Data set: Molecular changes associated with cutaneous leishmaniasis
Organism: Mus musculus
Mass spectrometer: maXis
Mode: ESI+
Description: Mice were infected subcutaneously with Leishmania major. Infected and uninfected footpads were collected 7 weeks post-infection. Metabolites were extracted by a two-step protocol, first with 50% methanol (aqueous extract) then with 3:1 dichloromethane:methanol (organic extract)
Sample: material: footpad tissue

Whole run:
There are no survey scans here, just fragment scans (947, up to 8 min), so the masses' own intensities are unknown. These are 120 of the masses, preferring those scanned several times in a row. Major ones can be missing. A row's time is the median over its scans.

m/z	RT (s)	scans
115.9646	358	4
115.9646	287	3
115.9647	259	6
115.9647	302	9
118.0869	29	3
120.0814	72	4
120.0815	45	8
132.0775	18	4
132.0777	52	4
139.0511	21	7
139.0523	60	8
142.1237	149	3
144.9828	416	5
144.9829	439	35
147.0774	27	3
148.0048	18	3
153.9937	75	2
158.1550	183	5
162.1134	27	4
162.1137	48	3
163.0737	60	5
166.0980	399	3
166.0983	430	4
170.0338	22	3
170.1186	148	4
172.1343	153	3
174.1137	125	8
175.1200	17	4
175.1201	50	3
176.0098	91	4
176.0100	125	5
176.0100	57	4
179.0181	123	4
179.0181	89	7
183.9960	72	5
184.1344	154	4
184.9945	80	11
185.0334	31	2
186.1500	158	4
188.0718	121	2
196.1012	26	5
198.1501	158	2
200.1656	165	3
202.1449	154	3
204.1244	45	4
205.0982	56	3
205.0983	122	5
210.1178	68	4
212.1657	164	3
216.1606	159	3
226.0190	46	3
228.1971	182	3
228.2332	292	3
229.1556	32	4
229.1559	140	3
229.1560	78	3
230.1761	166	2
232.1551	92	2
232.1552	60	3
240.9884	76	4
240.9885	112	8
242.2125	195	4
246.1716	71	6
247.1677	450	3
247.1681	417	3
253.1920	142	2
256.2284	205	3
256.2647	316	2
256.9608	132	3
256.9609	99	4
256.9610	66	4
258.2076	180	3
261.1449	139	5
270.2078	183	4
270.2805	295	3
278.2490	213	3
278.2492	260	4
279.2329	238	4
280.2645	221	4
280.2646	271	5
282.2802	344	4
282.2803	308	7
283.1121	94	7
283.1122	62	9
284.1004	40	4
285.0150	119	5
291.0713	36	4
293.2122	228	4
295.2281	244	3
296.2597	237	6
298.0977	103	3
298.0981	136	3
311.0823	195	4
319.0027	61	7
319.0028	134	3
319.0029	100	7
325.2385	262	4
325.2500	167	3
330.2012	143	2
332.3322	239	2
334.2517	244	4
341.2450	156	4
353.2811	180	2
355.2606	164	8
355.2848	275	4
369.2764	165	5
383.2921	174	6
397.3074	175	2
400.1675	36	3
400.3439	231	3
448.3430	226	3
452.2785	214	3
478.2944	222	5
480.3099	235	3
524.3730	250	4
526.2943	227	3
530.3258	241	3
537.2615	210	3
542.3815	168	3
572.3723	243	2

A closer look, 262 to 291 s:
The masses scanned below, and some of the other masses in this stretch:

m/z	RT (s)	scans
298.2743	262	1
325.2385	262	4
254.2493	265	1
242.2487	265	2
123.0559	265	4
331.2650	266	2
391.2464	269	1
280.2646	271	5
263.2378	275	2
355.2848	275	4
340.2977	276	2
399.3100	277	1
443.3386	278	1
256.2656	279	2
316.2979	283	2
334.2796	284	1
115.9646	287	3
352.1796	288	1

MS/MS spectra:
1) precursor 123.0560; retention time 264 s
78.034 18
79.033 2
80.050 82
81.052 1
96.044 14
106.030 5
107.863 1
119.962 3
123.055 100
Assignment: The ion is C6H7N2O+. (p = 1.00). Likely class: Pyridines and derivatives.
Peaks: m/z 123.055 precursor | m/z 106.030 C6H4NO+ (NH3 lost) | m/z 96.044 C5H6NO+ (HCN lost) | m/z 80.050 C5H6N+ (HNCO lost) | m/z 78.034 C5H4N+ (CH3NO lost)

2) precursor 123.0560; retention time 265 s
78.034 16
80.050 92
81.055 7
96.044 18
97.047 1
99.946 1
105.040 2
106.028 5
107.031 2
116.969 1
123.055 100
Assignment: The ion is C6H7N2O+. (p = 1.00). Likely class: Pyridines and derivatives.
Peaks: m/z 123.055 precursor | m/z 106.028 C6H4NO+ (NH3 lost) | m/z 96.044 C5H6NO+ (HCN lost) | m/z 80.050 C5H6N+ (HNCO lost) | m/z 78.034 C5H4N+ (CH3NO lost)

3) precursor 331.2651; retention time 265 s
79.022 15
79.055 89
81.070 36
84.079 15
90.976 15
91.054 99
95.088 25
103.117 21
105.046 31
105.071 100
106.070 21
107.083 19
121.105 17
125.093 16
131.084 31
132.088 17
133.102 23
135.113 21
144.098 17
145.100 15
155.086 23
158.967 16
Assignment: By mass alone: 133.102 C10H13+, 105.071 C8H9+, 81.070 C6H9+, 79.055 C6H7+. No confident formula. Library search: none.

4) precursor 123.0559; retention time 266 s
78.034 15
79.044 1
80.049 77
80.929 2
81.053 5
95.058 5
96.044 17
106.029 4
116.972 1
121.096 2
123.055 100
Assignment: Nicotinamide, NC(=O)c1cccnc1; C6H6N2O, [M+H]+. No standard was run. (p = 0.90). Likely class: Pyridines and derivatives.
Chance of each structure for C6H6N2O [M+H]+: Nicotinamide, NC(=O)c1cccnc1, p=0.90 | none of these, p=0.10
Peaks: m/z 123.055 precursor | m/z 106.029 C6H4NO+ (NH3 lost) | m/z 96.044 C5H6NO+ (HCN lost) | m/z 80.049 C5H6N+ (HNCO lost) | m/z 78.034 C5H4N+ (CH3NO lost)

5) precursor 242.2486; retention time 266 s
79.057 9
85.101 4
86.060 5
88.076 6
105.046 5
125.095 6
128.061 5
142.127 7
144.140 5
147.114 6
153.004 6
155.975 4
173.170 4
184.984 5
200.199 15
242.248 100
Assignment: Ion formula probably C15H32NO+. This scan alone may not settle the call.

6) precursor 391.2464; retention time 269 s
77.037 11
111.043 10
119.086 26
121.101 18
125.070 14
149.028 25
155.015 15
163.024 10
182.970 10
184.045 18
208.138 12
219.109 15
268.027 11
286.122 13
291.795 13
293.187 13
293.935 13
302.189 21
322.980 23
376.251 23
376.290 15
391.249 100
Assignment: Ion formula probably C21H36NaO5+. Another ion of the same compound would help confirm this. Much of the strong signal is not assigned to this ion.

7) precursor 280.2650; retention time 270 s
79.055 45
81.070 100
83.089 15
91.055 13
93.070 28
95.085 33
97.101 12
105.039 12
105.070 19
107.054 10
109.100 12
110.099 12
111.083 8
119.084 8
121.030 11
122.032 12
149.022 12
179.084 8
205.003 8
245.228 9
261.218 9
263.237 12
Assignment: The ion is C18H34NO+. (p = 0.99).
Peaks: m/z 263.237 C18H31O+ (NH3 lost) | m/z 245.228 C18H29+ (H2O + NH3 lost) | m/z 109.100 C8H13+ (C10H21NO lost) | m/z 105.070 C8H9+ | m/z 97.101 C7H13+ (C11H21NO lost) | m/z 95.085 C7H11+ (C11H23NO lost) | m/z 93.070 C7H9+ (C11H25NO lost) | m/z 91.055 C7H7+ | m/z 81.070 C6H9+ (C12H25NO lost) | m/z 79.055 C6H7+

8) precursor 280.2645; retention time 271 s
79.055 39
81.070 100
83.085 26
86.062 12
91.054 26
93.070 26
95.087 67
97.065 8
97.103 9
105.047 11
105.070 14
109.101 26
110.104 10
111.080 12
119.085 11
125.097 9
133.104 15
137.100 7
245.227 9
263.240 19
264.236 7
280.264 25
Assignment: The ion is C18H34NO+. (p = 0.99).
Peaks: m/z 280.264 precursor | m/z 263.240 C18H31O+ (NH3 lost) | m/z 245.227 C18H29+ (H2O + NH3 lost) | m/z 125.097 C8H13O+ (C10H21N lost) | m/z 119.085 C9H11+ | m/z 111.080 C7H11O+ (C11H23N lost) | m/z 109.101 C8H13+ (C10H21NO lost) | m/z 105.070 C8H9+ | m/z 97.103 C7H13+ (C11H21NO lost) | m/z 97.065 C6H9O+ (C12H25N lost) | m/z 95.087 C7H11+ (C11H23NO lost) | m/z 93.070 C7H9+ (C11H25NO lost) | m/z 91.054 C7H7+ | m/z 83.085 C6H11+ (C12H23NO lost) | m/z 81.070 C6H9+ (C12H25NO lost) | m/z 79.055 C6H7+

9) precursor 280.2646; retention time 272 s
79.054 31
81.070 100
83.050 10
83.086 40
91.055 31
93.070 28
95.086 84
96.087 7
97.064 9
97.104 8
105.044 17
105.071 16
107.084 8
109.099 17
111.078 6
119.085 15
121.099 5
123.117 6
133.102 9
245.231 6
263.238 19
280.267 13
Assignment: The ion is C18H34NO+. (p = 0.99).
Peaks: m/z 280.267 precursor | m/z 263.238 C18H31O+ (NH3 lost) | m/z 133.102 C10H13+ | m/z 123.117 C9H15+ (C9H19NO lost) | m/z 119.085 C9H11+ | m/z 105.071 C8H9+ | m/z 97.064 C6H9O+ (C12H25N lost) | m/z 95.086 C7H11+ (C11H23NO lost) | m/z 93.070 C7H9+ (C11H25NO lost) | m/z 91.055 C7H7+ | m/z 83.086 C6H11+ (C12H23NO lost) | m/z 83.050 C5H7O+ (C13H27N lost) | m/z 81.070 C6H9+ (C12H25NO lost) | m/z 79.054 C6H7+

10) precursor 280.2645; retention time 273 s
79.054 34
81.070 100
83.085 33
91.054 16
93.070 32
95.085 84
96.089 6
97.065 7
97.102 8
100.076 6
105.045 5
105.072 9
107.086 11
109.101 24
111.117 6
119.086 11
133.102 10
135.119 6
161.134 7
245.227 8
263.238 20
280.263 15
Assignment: The ion is C18H34NO+. (p = 0.99).
Peaks: m/z 280.263 precursor | m/z 263.238 C18H31O+ (NH3 lost) | m/z 245.227 C18H29+ (H2O + NH3 lost) | m/z 133.102 C10H13+ | m/z 119.086 C9H11+ | m/z 111.117 C8H15+ (C10H19NO lost) | m/z 109.101 C8H13+ (C10H21NO lost) | m/z 107.086 C8H11+ (C10H23NO lost) | m/z 100.076 C5H10NO+ (C13H24 lost) | m/z 97.102 C7H13+ (C11H21NO lost) | m/z 97.065 C6H9O+ (C12H25N lost) | m/z 95.085 C7H11+ (C11H23NO lost) | m/z 93.070 C7H9+ (C11H25NO lost) | m/z 91.054 C7H7+ | m/z 83.085 C6H11+ (C12H23NO lost) | m/z 81.070 C6H9+ (C12H25NO lost) | m/z 79.054 C6H7+

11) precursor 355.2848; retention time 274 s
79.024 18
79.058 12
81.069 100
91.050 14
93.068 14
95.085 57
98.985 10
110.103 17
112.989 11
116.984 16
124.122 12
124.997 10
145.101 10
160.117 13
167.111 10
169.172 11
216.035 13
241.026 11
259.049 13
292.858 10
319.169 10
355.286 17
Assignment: Ion formula probably C21H39O4+. Much of the strong signal is not assigned to this ion.

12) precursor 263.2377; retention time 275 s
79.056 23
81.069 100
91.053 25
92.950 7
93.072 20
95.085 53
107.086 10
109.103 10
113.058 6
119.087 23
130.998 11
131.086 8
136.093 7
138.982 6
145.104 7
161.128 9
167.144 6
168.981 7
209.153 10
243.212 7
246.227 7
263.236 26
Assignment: The ion is C18H31O+. May be an in-source fragment. (p = 0.97).
Peaks: m/z 263.236 precursor | m/z 167.144 C11H19O+ (C7H12 lost) | m/z 131.086 C10H11+ | m/z 119.087 C9H11+ (C9H20O lost) | m/z 109.103 C8H13+ (C10H18O lost) | m/z 107.086 C8H11+ (C10H20O lost) | m/z 95.085 C7H11+ (C11H20O lost) | m/z 81.069 C6H9+ (C12H22O lost) | m/z 79.056 C6H7+ (C12H24O lost)

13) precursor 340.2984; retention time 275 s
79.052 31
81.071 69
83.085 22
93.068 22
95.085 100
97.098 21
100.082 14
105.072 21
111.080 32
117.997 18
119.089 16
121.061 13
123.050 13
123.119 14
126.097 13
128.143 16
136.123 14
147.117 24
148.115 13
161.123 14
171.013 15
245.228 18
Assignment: By mass alone: 128.143 C8H18N+, 83.085 C6H11+, 81.071 C6H9+. No confident formula. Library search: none.

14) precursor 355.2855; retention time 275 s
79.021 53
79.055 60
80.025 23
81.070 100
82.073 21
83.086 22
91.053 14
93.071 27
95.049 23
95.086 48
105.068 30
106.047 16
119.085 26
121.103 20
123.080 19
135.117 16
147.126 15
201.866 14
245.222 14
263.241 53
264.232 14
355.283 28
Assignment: Ion formula probably C21H39O4+. (p = 0.88).
Peaks: m/z 355.283 precursor | m/z 135.117 C10H15+ | m/z 123.080 C8H11O+ | m/z 121.103 C9H13+ | m/z 119.085 C9H11+ | m/z 95.086 C7H11+ | m/z 95.049 C6H7O+ | m/z 93.071 C7H9+ | m/z 91.053 C7H7+ | m/z 83.086 C6H11+ | m/z 81.070 C6H9+ | m/z 79.055 C6H7+

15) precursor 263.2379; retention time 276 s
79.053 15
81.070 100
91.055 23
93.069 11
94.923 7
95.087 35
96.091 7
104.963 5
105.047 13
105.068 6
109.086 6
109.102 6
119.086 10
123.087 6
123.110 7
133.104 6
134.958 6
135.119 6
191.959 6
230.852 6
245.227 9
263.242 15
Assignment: The ion is C18H31O+. May be an in-source fragment. (p = 1.00).
Peaks: m/z 245.227 C18H29+ (H2O lost) | m/z 119.086 C9H11+ (C9H20O lost) | m/z 109.102 C8H13+ (C10H18O lost) | m/z 95.087 C7H11+ (C11H20O lost) | m/z 93.069 C7H9+ (C11H22O lost) | m/z 91.055 C7H7+ (C11H24O lost) | m/z 81.070 C6H9+ (C12H22O lost) | m/z 79.053 C6H7+ (C12H24O lost)

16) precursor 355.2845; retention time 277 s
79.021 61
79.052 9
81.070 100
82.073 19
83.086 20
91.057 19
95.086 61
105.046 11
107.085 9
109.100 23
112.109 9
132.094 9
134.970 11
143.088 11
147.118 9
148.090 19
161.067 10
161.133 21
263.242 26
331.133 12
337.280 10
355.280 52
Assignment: By mass alone: 95.086 C7H11+, 83.086 C6H11+, 81.070 C6H9+. No confident formula. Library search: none.

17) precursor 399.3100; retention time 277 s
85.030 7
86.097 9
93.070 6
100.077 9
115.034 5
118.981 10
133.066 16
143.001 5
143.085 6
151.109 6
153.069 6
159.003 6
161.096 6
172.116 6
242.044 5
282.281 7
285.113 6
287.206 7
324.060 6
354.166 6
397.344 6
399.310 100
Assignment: By mass alone: 100.077 C5H10NO+, 86.097 C5H12N+. Often a marker: 86.097 (leucine or isoleucine immonium); isomers are possible. No confident formula. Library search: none.

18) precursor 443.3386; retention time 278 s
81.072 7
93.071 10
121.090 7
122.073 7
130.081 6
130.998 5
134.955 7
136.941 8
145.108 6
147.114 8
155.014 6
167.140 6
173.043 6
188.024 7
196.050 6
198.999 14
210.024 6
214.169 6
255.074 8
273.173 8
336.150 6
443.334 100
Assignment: By mass alone: 93.071 C7H9+. No confident formula. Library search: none.

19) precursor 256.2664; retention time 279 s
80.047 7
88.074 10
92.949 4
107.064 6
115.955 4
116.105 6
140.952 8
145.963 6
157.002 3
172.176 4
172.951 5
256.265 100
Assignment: The ion is C16H34NO+. This scan alone may not settle the call.

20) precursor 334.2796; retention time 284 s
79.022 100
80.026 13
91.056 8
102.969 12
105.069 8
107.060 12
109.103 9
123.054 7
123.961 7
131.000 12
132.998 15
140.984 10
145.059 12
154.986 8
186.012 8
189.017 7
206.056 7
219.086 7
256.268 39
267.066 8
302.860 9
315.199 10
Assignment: By mass alone: 109.103 C8H13+. No confident formula. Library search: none.

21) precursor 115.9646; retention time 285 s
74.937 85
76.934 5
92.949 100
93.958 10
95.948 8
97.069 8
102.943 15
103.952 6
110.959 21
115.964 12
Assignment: Reads as inorganic or metal-containing ion. (p = 0.80)

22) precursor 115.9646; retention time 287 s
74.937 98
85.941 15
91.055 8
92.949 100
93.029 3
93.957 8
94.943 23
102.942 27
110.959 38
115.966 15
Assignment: Reads as inorganic or metal-containing ion. (p = 0.80)

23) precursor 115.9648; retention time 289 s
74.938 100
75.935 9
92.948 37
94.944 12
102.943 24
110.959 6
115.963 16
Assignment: Reads as inorganic or metal-containing ion. (p = 0.80)

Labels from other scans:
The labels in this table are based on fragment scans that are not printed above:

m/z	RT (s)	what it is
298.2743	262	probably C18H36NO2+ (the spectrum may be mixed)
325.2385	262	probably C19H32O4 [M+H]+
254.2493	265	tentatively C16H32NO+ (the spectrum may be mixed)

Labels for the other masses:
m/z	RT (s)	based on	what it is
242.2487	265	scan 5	tentatively C15H32NO+
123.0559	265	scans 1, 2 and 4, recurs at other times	Nicotinamide, C6H6N2O [M+H]+ (perhaps background, or a peak's tail)
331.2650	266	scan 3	unknown
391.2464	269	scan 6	tentatively C21H36NaO5+ (the spectrum may be mixed)
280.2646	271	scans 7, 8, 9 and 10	C18H34NO+
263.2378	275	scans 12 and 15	C18H31O+
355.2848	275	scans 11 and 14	tentatively C21H39O4+ (the spectrum may be mixed)
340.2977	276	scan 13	unknown
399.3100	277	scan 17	unknown
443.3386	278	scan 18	unknown
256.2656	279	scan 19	probably C16H34NO+
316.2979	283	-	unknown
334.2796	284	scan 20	unknown
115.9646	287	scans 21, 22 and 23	probably an inorganic or metal-containing ion
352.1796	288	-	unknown